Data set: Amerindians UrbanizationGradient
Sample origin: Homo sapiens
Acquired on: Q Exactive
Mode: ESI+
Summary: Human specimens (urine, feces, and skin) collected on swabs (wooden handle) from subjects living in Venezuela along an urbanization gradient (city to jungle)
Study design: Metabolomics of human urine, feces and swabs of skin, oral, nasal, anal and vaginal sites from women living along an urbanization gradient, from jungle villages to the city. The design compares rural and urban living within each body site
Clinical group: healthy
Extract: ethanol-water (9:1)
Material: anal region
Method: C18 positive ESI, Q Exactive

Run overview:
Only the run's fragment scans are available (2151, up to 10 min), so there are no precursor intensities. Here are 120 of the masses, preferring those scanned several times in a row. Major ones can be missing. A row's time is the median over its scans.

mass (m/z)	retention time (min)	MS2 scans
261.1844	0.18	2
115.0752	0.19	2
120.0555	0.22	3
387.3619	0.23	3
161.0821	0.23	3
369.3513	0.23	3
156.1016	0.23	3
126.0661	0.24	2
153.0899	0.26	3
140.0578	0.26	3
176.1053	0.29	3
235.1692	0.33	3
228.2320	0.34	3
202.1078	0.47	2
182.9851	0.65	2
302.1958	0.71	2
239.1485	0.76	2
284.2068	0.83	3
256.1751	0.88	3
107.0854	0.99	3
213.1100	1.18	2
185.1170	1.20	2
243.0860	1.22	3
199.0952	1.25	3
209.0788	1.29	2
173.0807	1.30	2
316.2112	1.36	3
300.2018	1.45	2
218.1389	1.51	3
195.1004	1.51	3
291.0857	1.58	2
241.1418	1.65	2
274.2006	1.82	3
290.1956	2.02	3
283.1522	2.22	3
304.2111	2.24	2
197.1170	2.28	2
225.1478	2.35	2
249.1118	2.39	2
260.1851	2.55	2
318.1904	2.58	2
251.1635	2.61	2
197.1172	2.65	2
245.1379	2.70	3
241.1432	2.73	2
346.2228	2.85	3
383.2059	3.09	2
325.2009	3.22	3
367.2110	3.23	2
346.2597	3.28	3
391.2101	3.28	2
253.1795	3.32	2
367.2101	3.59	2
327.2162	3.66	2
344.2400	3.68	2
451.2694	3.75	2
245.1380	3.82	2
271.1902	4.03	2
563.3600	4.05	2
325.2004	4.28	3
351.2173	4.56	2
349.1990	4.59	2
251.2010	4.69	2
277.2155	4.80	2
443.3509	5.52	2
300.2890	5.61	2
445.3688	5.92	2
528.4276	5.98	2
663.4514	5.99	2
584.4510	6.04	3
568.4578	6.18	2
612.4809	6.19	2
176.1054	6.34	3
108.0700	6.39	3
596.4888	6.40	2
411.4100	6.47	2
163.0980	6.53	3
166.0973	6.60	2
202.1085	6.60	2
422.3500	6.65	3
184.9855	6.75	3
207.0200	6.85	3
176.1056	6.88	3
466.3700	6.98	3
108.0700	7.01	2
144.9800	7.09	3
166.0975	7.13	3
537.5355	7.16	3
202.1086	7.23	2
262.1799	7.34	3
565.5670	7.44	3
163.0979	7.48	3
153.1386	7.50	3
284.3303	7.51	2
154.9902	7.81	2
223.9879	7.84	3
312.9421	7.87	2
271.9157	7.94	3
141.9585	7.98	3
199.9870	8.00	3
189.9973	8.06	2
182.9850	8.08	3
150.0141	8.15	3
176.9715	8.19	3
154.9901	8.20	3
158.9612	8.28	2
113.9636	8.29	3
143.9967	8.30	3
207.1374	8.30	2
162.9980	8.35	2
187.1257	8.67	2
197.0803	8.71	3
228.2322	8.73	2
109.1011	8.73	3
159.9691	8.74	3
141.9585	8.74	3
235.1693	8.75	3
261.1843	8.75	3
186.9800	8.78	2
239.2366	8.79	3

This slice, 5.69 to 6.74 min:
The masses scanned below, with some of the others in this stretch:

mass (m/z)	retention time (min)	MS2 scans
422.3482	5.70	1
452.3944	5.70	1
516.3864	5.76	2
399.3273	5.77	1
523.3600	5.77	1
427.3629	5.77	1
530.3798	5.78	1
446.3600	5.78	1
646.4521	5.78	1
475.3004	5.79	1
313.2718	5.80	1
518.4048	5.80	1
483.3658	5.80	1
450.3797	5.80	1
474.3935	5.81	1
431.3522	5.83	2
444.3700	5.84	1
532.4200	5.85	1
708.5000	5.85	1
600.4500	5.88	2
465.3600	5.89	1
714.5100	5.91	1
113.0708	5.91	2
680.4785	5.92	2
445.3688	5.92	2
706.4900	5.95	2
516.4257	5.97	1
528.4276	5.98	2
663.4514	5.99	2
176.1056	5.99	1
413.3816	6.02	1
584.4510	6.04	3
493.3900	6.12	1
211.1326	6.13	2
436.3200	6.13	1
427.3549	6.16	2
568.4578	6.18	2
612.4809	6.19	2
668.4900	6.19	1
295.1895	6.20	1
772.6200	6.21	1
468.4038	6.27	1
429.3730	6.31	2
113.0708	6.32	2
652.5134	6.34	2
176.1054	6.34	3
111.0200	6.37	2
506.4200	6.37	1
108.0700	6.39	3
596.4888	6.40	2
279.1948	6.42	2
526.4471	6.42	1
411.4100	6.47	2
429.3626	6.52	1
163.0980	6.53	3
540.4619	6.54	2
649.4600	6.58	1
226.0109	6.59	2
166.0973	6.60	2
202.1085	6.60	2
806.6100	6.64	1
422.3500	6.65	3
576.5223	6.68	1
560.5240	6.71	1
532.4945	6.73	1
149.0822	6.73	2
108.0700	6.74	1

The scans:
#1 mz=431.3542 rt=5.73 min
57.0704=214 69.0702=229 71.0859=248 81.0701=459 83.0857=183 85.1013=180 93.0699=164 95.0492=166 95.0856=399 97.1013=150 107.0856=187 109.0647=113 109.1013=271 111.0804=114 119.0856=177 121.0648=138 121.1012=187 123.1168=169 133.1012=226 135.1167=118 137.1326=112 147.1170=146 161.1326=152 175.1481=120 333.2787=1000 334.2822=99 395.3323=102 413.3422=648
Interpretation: Best ion formula, uncertain: C28H47O3+.
Assigned peaks:
  413.3422 C28H45O2+ loss of H2O
  395.3323 C28H43O+ loss of 2 H2O
  333.2787 C22H37O2+ loss of C6H10O
  175.1481 C13H19+
  161.1326 C12H17+
  147.1170 C11H15+
  137.1326 C10H17+
  135.1167 C10H15+
  123.1168 C9H15+
  121.0648 C8H9O+
  119.0856 C9H11+
  111.0804 C7H11O+
  109.1013 C8H13+
  109.0647 C7H9O+
  107.0856 C8H11+
  97.1013 C7H13+
  95.0856 C7H11+
  95.0492 C6H7O+
  93.0699 C7H9+
  85.1013 C6H13+
  83.0857 C6H11+
  81.0701 C6H9+
  71.0859 C5H11+
  69.0702 C5H9+
  57.0704 C4H9+

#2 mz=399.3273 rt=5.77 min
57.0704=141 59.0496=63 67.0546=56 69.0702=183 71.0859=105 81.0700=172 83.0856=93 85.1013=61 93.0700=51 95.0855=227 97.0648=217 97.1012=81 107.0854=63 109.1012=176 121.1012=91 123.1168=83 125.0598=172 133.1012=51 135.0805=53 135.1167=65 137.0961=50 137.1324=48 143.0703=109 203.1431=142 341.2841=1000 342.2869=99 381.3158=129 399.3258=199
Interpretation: Ion C27H43O2+, likely [M+H]+ of C27H42O2; structure open.
Assigned peaks:
  399.3258 C27H43O2+ precursor
  381.3158 C27H41O+ loss of H2O
  341.2841 C24H37O+ loss of C3H6O
  203.1431 C14H19O+
  137.1324 C10H17+
  137.0961 C9H13O+
  135.1167 C10H15+
  125.0598 C7H9O2+
  123.1168 C9H15+
  109.1012 C8H13+
  107.0854 C8H11+
  97.1012 C7H13+
  97.0648 C6H9O+
  95.0855 C7H11+
  93.0700 C7H9+
  85.1013 C6H13+
  83.0856 C6H11+
  81.0700 C6H9+
  71.0859 C5H11+
  69.0702 C5H9+
  67.0546 C5H7+
  59.0496 C3H7O+
  57.0704 C4H9+

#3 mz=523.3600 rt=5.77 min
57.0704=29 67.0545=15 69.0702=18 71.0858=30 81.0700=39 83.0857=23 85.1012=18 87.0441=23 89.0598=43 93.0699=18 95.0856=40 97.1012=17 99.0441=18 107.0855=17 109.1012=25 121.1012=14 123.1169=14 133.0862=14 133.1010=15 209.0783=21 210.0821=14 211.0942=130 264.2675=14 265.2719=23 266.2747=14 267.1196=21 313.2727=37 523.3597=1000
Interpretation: Best ion formula, uncertain: C28H52NaO7+.
Assigned peaks:
  523.3597 C28H52NaO7+ precursor
  313.2727 C19H37O3+
  267.1196 C12H20NaO5+
  211.0942 C9H16NaO4+
  209.0783 C9H14NaO4+
  123.1169 C9H15+
  109.1012 C8H13+
  107.0855 C8H11+
  99.0441 C5H7O2+
  97.1012 C7H13+
  95.0856 C7H11+
  93.0699 C7H9+
  87.0441 C4H7O2+
  85.1012 C6H13+
  83.0857 C6H11+
  81.0700 C6H9+
  71.0858 C5H11+
  69.0702 C5H9+
  67.0545 C5H7+
  57.0704 C4H9+

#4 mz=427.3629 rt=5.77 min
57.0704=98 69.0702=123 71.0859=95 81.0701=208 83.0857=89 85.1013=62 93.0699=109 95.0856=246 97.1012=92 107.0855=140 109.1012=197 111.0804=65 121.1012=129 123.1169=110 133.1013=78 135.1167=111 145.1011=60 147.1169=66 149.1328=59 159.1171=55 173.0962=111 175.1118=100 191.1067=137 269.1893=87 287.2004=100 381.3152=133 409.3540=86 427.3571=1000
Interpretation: Neutral losses: H2O to 409.3540. Tentative formulas, best first: C23H47N4O3+, score 0.71. If right, neutral C23H46N4O3, [M+H]+. Under C23H47N4O3+: assigned ions: 409.3540 C23H45N4O2+, 191.1067 C12H15O2+, 175.1118 C12H15O+, 173.0962 C12H13O+, 159.1171 C12H15+, 149.1328 C11H17+, 147.1169 C11H15+, 145.1011 C11H13+, 135.1167 C10H15+, 123.1169 C9H15+, 111.0804 C7H11O+, 109.1012 C8H13+, 107.0855 C8H11+, 97.1012 C7H13+, 95.0856 C7H11+, 93.0699 C7H9+, 85.1013 C6H13+, 83.0857 C6H11+, 81.0701 C6H9+, 71.0859 C5H11+, 69.0702 C5H9+, 57.0704 C4H9+.

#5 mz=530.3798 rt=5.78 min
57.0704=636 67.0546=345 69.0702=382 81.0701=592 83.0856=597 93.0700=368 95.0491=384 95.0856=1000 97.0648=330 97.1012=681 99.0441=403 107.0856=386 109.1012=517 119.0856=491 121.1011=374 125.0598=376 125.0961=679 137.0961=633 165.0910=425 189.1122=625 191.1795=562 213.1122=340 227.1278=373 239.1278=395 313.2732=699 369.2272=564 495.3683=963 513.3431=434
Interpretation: Best ion formula, uncertain: C30H53NNaO5+. Another ion of the same compound would help confirm this.
Assigned peaks:
  313.2732 C19H37O3+
  239.1278 C13H19O4+
  227.1278 C12H19O4+
  213.1122 C11H17O4+
  191.1795 C14H23+
  189.1122 C9H17O4+
  165.0910 C10H13O2+
  137.0961 C9H13O+
  125.0598 C7H9O2+
  119.0856 C9H11+
  109.1012 C8H13+
  107.0856 C8H11+
  99.0441 C5H7O2+
  97.1012 C7H13+
  97.0648 C6H9O+
  95.0856 C7H11+
  95.0491 C6H7O+
  93.0700 C7H9+
  83.0856 C6H11+
  81.0701 C6H9+
  69.0702 C5H9+
  67.0546 C5H7+
  57.0704 C4H9+

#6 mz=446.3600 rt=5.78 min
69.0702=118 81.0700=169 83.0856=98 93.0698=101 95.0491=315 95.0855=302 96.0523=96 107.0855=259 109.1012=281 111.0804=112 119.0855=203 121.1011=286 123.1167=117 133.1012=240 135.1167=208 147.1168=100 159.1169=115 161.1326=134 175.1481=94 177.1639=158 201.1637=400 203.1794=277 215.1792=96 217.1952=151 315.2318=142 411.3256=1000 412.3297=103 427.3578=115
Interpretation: By mass alone: 161.1326 C12H17+, 159.1169 C12H15+, 147.1168 C11H15+, 135.1167 C10H15+, 123.1167 C9H15+, 119.0855 C9H11+, 109.1012 C8H13+, 107.0855 C8H11+, 95.0855 C7H11+, 95.0491 C6H7O+, 93.0698 C7H9+, 83.0856 C6H11+, 81.0700 C6H9+, 69.0702 C5H9+.

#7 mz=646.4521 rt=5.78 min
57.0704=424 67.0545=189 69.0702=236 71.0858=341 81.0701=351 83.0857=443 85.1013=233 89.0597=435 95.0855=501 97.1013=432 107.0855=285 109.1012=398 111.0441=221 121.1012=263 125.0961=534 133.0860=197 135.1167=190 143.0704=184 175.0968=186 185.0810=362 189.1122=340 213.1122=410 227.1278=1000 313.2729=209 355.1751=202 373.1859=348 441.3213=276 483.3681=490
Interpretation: Best ion formula, uncertain: C34H64NO10+.
Assigned peaks:
  483.3681 C28H51O6+
  441.3213 C25H45O6+
  373.1859 C18H29O8+
  355.1751 C18H27O7+
  313.2729 C19H37O3+
  227.1278 C12H19O4+
  213.1122 C11H17O4+
  189.1122 C9H17O4+
  185.0810 C9H13O4+
  175.0968 C8H15O4+
  143.0704 C7H11O3+
  135.1167 C10H15+
  111.0441 C6H7O2+
  109.1012 C8H13+
  107.0855 C8H11+
  97.1013 C7H13+
  95.0855 C7H11+
  85.1013 C6H13+
  83.0857 C6H11+
  81.0701 C6H9+
  71.0858 C5H11+
  69.0702 C5H9+
  67.0545 C5H7+
  57.0704 C4H9+

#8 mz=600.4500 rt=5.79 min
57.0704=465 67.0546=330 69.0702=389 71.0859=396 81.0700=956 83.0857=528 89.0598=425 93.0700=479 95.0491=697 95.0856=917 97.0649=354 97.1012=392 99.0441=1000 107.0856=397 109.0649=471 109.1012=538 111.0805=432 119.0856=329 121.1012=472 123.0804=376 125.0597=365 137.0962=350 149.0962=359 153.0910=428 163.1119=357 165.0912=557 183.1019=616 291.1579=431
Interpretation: Ion C33H62NO8+, likely [M+NH4]+ of C33H58O8; structure open. A better scan would help confirm this.
Assigned peaks:
  291.1579 C17H23O4+
  183.1019 C10H15O3+
  165.0912 C10H13O2+
  163.1119 C11H15O+
  153.0910 C9H13O2+
  149.0962 C10H13O+
  137.0962 C9H13O+
  125.0597 C7H9O2+
  119.0856 C9H11+
  111.0805 C7H11O+
  109.1012 C8H13+
  109.0649 C7H9O+
  107.0856 C8H11+
  99.0441 C5H7O2+
  97.1012 C7H13+
  97.0649 C6H9O+
  95.0856 C7H11+
  95.0491 C6H7O+
  93.0700 C7H9+
  83.0857 C6H11+
  81.0700 C6H9+
  71.0859 C5H11+
  69.0702 C5H9+
  67.0546 C5H7+
  57.0704 C4H9+

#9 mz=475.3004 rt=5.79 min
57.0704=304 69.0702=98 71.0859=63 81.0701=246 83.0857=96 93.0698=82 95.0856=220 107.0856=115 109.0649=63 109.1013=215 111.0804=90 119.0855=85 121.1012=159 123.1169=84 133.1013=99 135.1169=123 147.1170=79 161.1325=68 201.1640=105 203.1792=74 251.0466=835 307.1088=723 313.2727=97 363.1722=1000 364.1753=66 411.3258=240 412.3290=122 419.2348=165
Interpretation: By mass alone: 161.1325 C12H17+, 147.1170 C11H15+, 135.1169 C10H15+, 123.1169 C9H15+, 119.0855 C9H11+, 109.1013 C8H13+, 109.0649 C7H9O+, 107.0856 C8H11+, 95.0856 C7H11+, 93.0698 C7H9+, 83.0857 C6H11+, 81.0701 C6H9+, 71.0859 C5H11+, 69.0702 C5H9+, 57.0704 C4H9+.

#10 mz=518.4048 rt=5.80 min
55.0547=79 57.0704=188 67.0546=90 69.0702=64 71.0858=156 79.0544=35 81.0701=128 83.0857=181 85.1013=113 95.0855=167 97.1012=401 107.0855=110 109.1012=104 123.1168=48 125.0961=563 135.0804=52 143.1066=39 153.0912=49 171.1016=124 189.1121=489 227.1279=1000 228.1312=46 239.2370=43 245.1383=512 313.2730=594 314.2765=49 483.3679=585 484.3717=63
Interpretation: Best ion formula, uncertain: C28H56NO7+.
Assigned peaks:
  483.3679 C28H51O6+ loss of H2O + NH3
  313.2730 C19H37O3+
  245.1383 C12H21O5+
  239.2370 C16H31O+
  227.1279 C12H19O4+
  189.1121 C9H17O4+
  171.1016 C9H15O3+
  153.0912 C9H13O2+
  123.1168 C9H15+
  109.1012 C8H13+
  107.0855 C8H11+
  97.1012 C7H13+
  95.0855 C7H11+
  85.1013 C6H13+
  83.0857 C6H11+
  81.0701 C6H9+
  71.0858 C5H11+
  69.0702 C5H9+
  67.0546 C5H7+
  57.0704 C4H9+
  55.0547 C4H7+

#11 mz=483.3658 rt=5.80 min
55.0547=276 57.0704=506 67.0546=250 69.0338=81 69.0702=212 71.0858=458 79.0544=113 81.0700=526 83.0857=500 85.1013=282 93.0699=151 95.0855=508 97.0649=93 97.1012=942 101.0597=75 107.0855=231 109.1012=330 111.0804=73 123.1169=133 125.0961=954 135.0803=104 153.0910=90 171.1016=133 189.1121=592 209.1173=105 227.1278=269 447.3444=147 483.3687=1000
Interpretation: Best ion formula, uncertain: C28H51O6+. May be an in-source fragment.
Assigned peaks:
  483.3687 C28H51O6+ precursor
  227.1278 C12H19O4+
  209.1173 C12H17O3+
  189.1121 C9H17O4+
  171.1016 C9H15O3+
  153.0910 C9H13O2+
  123.1169 C9H15+
  111.0804 C7H11O+
  109.1012 C8H13+
  107.0855 C8H11+
  101.0597 C5H9O2+
  97.1012 C7H13+
  97.0649 C6H9O+
  95.0855 C7H11+
  93.0699 C7H9+
  85.1013 C6H13+
  83.0857 C6H11+
  81.0700 C6H9+
  79.0544 C6H7+
  71.0858 C5H11+
  69.0702 C5H9+
  69.0338 C4H5O+
  67.0546 C5H7+
  57.0704 C4H9+
  55.0547 C4H7+

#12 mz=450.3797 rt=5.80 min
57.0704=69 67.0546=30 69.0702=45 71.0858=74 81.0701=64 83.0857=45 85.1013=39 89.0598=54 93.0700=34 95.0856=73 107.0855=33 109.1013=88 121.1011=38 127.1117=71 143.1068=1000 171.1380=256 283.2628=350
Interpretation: Best ion formula, uncertain: C24H52NO6+.
Possible structures for C24H48O6 [M+NH4]+ (probability):
  38% 2-[2-[2-(2-decoxyethoxy)ethoxy]ethoxy]ethyl hexanoate, CCCCCCCCCCOCCOCCOCCOCCOC(=O)CCCCC
  62% other
Assigned peaks:
  171.1380 C10H19O2+
  143.1068 C8H15O2+
  127.1117 C8H15O+
  109.1013 C8H13+
  95.0856 C7H11+
  83.0857 C6H11+
  81.0701 C6H9+
  71.0858 C5H11+
  69.0702 C5H9+
  57.0704 C4H9+

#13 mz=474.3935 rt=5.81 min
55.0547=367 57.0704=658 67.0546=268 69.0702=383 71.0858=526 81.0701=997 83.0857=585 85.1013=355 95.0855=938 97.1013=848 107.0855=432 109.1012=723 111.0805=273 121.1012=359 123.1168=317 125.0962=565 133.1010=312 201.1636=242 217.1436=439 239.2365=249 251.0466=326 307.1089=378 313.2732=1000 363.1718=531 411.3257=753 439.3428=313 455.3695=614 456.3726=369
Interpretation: Ion C30H52NO3+, likely [M+NH4]+ of C30H48O3; structure open.
Possible structures for C30H48O3 [M+NH4]+ (probability):
  6% Ursolic acid, CC1CCC2(C(=O)O)CCC3(C)C(=CCC4C5(C)CCC(O)C(C)(C)C5CCC43C)C2C1C
  4% Oleanolic acid, CC1(C)CCC2(C(=O)O)CCC3(C)C(=CCC4C5(C)CCC(O)C(C)(C)C5CCC43C)C2C1
  3% Maprounic acid, CC1(C)CCC2(C(=O)O)CC=C3C(C)(CCC4C3(C)CCC3C(C)(C)C(O)CCC43C)C2C1
  3% Katonic acid, CC1(C(=O)O)CCC2(C)CCC3(C)C(=CCC4C5(C)CCC(O)C(C)(C)C5CCC43C)C2C1
  3% Bryonolic acid, CC1(C(=O)O)CCC2(C)CCC3(C)C4=C(CCC3(C)C2C1)C1(C)CCC(O)C(C)(C)C1CC4
  81% other
Assigned peaks:
  411.3257 C28H43O2+
  313.2732 C19H37O3+
  239.2365 C16H31O+
  201.1636 C15H21+
  123.1168 C9H15+
  111.0805 C7H11O+
  109.1012 C8H13+
  107.0855 C8H11+
  97.1013 C7H13+
  95.0855 C7H11+
  85.1013 C6H13+
  83.0857 C6H11+
  81.0701 C6H9+
  71.0858 C5H11+
  69.0702 C5H9+
  67.0546 C5H7+
  57.0704 C4H9+
  55.0547 C4H7+

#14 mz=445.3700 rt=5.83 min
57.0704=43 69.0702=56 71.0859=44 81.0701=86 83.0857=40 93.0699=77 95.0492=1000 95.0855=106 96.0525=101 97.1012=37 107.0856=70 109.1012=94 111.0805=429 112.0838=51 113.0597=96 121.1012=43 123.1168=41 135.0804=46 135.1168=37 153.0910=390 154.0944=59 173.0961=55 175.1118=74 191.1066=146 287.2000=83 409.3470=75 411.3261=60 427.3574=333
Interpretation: Ion C29H49O3+, likely [M+H]+ of C29H48O3; structure open.
Assigned peaks:
  427.3574 C29H47O2+ loss of H2O
  411.3261 C28H43O2+
  409.3470 C29H45O+ loss of 2 H2O
  287.2000 C19H27O2+
  191.1066 C12H15O2+
  175.1118 C12H15O+
  173.0961 C12H13O+
  153.0910 C9H13O2+
  123.1168 C9H15+
  113.0597 C6H9O2+
  111.0805 C7H11O+
  109.1012 C8H13+
  107.0856 C8H11+
  95.0855 C7H11+
  95.0492 C6H7O+
  93.0699 C7H9+
  81.0701 C6H9+
  71.0859 C5H11+
  69.0702 C5H9+
  57.0704 C4H9+

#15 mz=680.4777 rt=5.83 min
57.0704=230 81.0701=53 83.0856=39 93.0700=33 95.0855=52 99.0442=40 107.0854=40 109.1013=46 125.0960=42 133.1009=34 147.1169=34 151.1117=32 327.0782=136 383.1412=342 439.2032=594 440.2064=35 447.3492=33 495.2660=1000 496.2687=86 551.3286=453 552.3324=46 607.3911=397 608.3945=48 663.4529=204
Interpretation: [M+NH4]+ of C42H63O4P, probably Tris(2,4-di-tert-butylphenyl)phosphate, CC(C)(C)c1ccc(OP(=O)(Oc2ccc(C(C)(C)C)cc2C(C)(C)C)Oc2ccc(C(C)(C)C)cc2C(C)(C)C)c(C(C)(C)C)c1. Likely class: Organic phosphoric acids and derivatives.
Possible structures for C42H63O4P [M+NH4]+ (probability):
  84% Tris(2,4-di-tert-butylphenyl)phosphate, CC(C)(C)c1ccc(OP(=O)(Oc2ccc(C(C)(C)C)cc2C(C)(C)C)Oc2ccc(C(C)(C)C)cc2C(C)(C)C)c(C(C)(C)C)c1
  16% other
Assigned peaks:
  663.4529 C42H64O4P+ loss of NH3
  607.3911 C38H56O4P+ loss of C4H11N
  551.3286 C34H48O4P+
  495.2660 C30H40O4P+
  439.2032 C26H32O4P+
  383.1412 C22H24O4P+
  327.0782 C18H16O4P+
  109.1013 C8H13+
  95.0855 C7H11+
  81.0701 C6H9+
  57.0704 C4H9+

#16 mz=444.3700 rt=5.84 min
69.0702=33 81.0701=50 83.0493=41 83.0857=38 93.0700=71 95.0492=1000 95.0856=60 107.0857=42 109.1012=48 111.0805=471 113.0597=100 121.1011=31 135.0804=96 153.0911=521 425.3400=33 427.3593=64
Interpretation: Best ion formula, uncertain: C25H50NO5+.
Assigned peaks:
  153.0911 C9H13O2+
  113.0597 C6H9O2+
  111.0805 C7H11O+
  109.1012 C8H13+
  107.0857 C8H11+
  95.0856 C7H11+
  95.0492 C6H7O+
  93.0700 C7H9+
  83.0493 C5H7O+
  81.0701 C6H9+

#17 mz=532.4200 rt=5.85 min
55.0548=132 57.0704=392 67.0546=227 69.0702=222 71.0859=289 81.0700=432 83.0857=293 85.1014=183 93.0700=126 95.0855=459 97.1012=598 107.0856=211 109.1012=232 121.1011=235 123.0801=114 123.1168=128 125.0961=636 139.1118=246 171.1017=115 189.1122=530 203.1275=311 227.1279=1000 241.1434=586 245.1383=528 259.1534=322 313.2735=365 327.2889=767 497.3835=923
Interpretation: Best ion formula, uncertain: C29H58NO7+.
Assigned peaks:
  497.3835 C29H53O6+ loss of H2O + NH3
  327.2889 C20H39O3+
  313.2735 C19H37O3+
  259.1534 C13H23O5+
  245.1383 C12H21O5+
  241.1434 C13H21O4+
  227.1279 C12H19O4+
  203.1275 C10H19O4+
  189.1122 C9H17O4+
  171.1017 C9H15O3+
  139.1118 C9H15O+
  123.1168 C9H15+
  109.1012 C8H13+
  107.0856 C8H11+
  97.1012 C7H13+
  95.0855 C7H11+
  93.0700 C7H9+
  85.1014 C6H13+
  83.0857 C6H11+
  81.0700 C6H9+
  71.0859 C5H11+
  69.0702 C5H9+
  67.0546 C5H7+
  57.0704 C4H9+
  55.0548 C4H7+

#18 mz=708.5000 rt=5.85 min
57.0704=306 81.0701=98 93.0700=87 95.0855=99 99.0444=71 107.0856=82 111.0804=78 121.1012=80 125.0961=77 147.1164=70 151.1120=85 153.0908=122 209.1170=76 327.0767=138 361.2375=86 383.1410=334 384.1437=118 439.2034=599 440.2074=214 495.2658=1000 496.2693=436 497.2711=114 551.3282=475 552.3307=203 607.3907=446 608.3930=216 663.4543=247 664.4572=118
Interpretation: By mass alone: 151.1120 C10H15O+, 147.1164 C11H15+, 107.0856 C8H11+, 99.0444 C5H7O2+, 95.0855 C7H11+, 93.0700 C7H9+, 81.0701 C6H9+, 57.0704 C4H9+.

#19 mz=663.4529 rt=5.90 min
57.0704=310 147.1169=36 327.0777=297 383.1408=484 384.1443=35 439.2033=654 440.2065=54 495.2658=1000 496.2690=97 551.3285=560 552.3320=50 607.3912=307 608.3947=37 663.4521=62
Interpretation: Comes out with scan 15, and together they fit one molecule, C42H63O4P, as [M+NH4]+ there and [M+H]+ here. Putatively Tris(2,4-di-tert-butylphenyl)phosphate (C42H63O4P, [M+H]+): c1(C(C)(C)C)ccc(OP(=O)(Oc2ccc(C(C)(C)C)cc2C(C)(C)C)Oc2ccc(C(C)(C)C)cc2C(C)(C)C)c(C(C)(C)C)c1. (Organic acids and derivatives / Organic phosphoric acids and derivatives).
Assigned peaks:
  663.4521 C42H64O4P+ precursor
  607.3912 C38H56O4P+ loss of C4H8
  551.3285 C34H48O4P+
  495.2658 C30H40O4P+
  439.2033 C26H32O4P+
  383.1408 C22H24O4P+
  327.0777 C18H16O4P+

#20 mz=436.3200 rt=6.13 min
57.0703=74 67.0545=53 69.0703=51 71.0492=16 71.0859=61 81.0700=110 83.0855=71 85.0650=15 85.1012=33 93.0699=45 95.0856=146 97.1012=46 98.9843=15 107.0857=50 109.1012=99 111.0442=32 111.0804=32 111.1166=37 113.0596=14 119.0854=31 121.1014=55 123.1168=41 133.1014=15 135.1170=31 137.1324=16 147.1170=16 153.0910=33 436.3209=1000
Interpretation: Level 4: C29H42NO2+.
Assigned peaks:
  436.3209 C29H42NO2+ precursor
  153.0910 C9H13O2+
  147.1170 C11H15+
  137.1324 C10H17+
  135.1170 C10H15+
  123.1168 C9H15+
  119.0854 C9H11+
  113.0596 C6H9O2+
  111.1166 C8H15+
  111.0804 C7H11O+
  111.0442 C6H7O2+
  109.1012 C8H13+
  107.0857 C8H11+
  97.1012 C7H13+
  95.0856 C7H11+
  93.0699 C7H9+
  85.1012 C6H13+
  85.0650 C5H9O+
  83.0855 C6H11+
  81.0700 C6H9+
  71.0859 C5H11+
  71.0492 C4H7O+
  69.0703 C5H9+
  67.0545 C5H7+
  57.0703 C4H9+

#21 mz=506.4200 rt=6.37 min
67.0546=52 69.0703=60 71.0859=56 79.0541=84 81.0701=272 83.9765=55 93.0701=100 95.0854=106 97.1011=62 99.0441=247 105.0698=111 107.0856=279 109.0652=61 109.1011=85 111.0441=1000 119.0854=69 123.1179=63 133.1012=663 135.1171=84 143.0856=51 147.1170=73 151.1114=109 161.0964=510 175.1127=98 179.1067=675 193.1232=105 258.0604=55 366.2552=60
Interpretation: Best ion formula, uncertain: C31H56NO4+.
Assigned peaks:
  193.1232 C12H17O2+
  179.1067 C11H15O2+
  175.1127 C12H15O+
  161.0964 C11H13O+
  151.1114 C10H15O+
  147.1170 C11H15+
  143.0856 C11H11+
  135.1171 C10H15+
  123.1179 C9H15+
  119.0854 C9H11+
  111.0441 C6H7O2+
  109.1011 C8H13+
  109.0652 C7H9O+
  107.0856 C8H11+
  105.0698 C8H9+
  99.0441 C5H7O2+
  97.1011 C7H13+
  95.0854 C7H11+
  93.0701 C7H9+
  81.0701 C6H9+
  79.0541 C6H7+
  71.0859 C5H11+
  69.0703 C5H9+
  67.0546 C5H7+

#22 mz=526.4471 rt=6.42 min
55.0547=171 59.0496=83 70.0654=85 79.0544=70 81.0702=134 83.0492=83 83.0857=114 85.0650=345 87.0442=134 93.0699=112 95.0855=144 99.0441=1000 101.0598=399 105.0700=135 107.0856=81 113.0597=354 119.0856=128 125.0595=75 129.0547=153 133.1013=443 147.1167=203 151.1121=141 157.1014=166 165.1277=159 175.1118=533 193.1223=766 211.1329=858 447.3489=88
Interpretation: Formula only (level 4): ion C31H60NO5+; adduct uncertain.
Assigned peaks:
  211.1329 C12H19O3+
  193.1223 C12H17O2+
  175.1118 C12H15O+
  165.1277 C11H17O+
  157.1014 C12H13+
  151.1121 C10H15O+
  147.1167 C11H15+
  129.0547 C6H9O3+
  125.0595 C7H9O2+
  119.0856 C9H11+
  113.0597 C6H9O2+
  107.0856 C8H11+
  105.0700 C8H9+
  101.0598 C5H9O2+
  99.0441 C5H7O2+
  95.0855 C7H11+
  93.0699 C7H9+
  87.0442 C4H7O2+
  85.0650 C5H9O+
  83.0857 C6H11+
  83.0492 C5H7O+
  81.0702 C6H9+
  79.0544 C6H7+
  59.0496 C3H7O+
  55.0547 C4H7+

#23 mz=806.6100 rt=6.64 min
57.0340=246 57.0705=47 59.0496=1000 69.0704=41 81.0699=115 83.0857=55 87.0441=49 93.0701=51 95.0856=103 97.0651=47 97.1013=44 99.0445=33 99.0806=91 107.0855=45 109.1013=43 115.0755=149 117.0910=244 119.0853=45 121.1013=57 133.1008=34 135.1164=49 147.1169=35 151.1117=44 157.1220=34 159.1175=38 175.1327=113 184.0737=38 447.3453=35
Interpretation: By mass alone: 117.0910 C6H13O2+, 115.0755 C6H11O2+, 99.0806 C6H11O+, 95.0856 C7H11+, 93.0701 C7H9+, 83.0857 C6H11+, 81.0699 C6H9+, 59.0496 C3H7O+, 57.0340 C3H5O+.

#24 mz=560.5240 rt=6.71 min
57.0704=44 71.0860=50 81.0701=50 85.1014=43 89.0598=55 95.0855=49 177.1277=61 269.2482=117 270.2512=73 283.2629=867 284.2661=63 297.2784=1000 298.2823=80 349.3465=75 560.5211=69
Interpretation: Tentative formulas, best first: C33H70NO5+, score 0.59. If right, neutral C33H66O5, [M+NH4]+. Under C33H70NO5+: fragment formulas: 297.2784 C19H37O2+, 283.2629 C18H35O2+, 269.2482 C17H33O2+, 177.1277 C12H17O+, 95.0855 C7H11+, 85.1014 C6H13+, 81.0701 C6H9+, 71.0860 C5H11+, 57.0704 C4H9+.

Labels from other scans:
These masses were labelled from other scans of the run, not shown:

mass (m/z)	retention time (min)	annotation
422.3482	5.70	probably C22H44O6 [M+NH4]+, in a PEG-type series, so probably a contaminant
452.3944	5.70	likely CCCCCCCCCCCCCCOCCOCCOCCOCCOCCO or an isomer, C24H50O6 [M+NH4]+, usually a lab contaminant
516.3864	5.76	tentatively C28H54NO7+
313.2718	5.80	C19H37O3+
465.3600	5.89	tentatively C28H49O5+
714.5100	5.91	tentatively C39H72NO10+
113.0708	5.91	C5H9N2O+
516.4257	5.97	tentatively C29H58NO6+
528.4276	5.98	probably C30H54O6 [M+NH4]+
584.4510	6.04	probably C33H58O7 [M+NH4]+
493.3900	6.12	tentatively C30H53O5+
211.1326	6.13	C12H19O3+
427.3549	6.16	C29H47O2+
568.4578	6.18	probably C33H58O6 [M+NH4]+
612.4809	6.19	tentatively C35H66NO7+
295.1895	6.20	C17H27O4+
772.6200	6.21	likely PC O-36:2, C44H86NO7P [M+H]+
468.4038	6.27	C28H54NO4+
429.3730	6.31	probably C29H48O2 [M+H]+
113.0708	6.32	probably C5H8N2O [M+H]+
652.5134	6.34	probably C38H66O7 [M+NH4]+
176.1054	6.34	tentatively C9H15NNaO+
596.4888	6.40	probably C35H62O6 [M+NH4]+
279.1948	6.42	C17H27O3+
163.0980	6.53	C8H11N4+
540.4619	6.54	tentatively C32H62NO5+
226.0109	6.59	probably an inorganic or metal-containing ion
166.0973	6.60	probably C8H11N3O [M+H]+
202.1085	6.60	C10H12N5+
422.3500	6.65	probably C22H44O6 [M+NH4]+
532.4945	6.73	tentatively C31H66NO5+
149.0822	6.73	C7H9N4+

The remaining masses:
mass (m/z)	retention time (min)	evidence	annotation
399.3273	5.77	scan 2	probably C27H42O2 [M+H]+
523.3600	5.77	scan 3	tentatively C28H52NaO7+
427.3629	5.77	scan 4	not assigned
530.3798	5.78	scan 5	tentatively C30H53NNaO5+
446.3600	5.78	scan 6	not assigned
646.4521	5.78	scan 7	tentatively C34H64NO10+
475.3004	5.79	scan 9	not assigned
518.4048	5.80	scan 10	tentatively C28H56NO7+
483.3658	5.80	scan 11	tentatively C28H51O6+
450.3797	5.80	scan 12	tentatively C24H52NO6+
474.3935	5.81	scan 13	probably C30H48O3 [M+NH4]+
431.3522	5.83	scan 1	tentatively C28H47O3+
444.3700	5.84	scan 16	tentatively C25H50NO5+
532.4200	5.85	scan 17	tentatively C29H58NO7+
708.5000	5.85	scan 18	not assigned
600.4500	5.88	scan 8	probably C33H58O8 [M+NH4]+
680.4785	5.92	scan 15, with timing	probably [M+NH4]+ of the molecule that gives 663.4514 (putatively Tris(2,4-di-tert-butylphenyl)phosphate), usually a lab contaminant
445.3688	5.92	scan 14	probably C29H48O3 [M+H]+
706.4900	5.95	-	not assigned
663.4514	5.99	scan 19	putatively Tris(2,4-di-tert-butylphenyl)phosphate, C42H63O4P [M+H]+, usually a lab contaminant
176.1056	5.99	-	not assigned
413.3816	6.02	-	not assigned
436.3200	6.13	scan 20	C29H42NO2+
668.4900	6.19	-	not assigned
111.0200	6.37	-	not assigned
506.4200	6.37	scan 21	tentatively C31H56NO4+
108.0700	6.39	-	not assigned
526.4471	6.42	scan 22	C31H60NO5+
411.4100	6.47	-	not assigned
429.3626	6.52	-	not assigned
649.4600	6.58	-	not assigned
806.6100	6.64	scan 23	not assigned
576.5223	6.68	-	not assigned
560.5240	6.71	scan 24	not assigned
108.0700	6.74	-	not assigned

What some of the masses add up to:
- At 5.99 min, 2 masses probably come from one molecule, putatively Tris(2,4-di-tert-butylphenyl)phosphate (C42H63O4P), usually a lab contaminant: 663.4514 [M+H]+ and 680.4785 [M+NH4]+.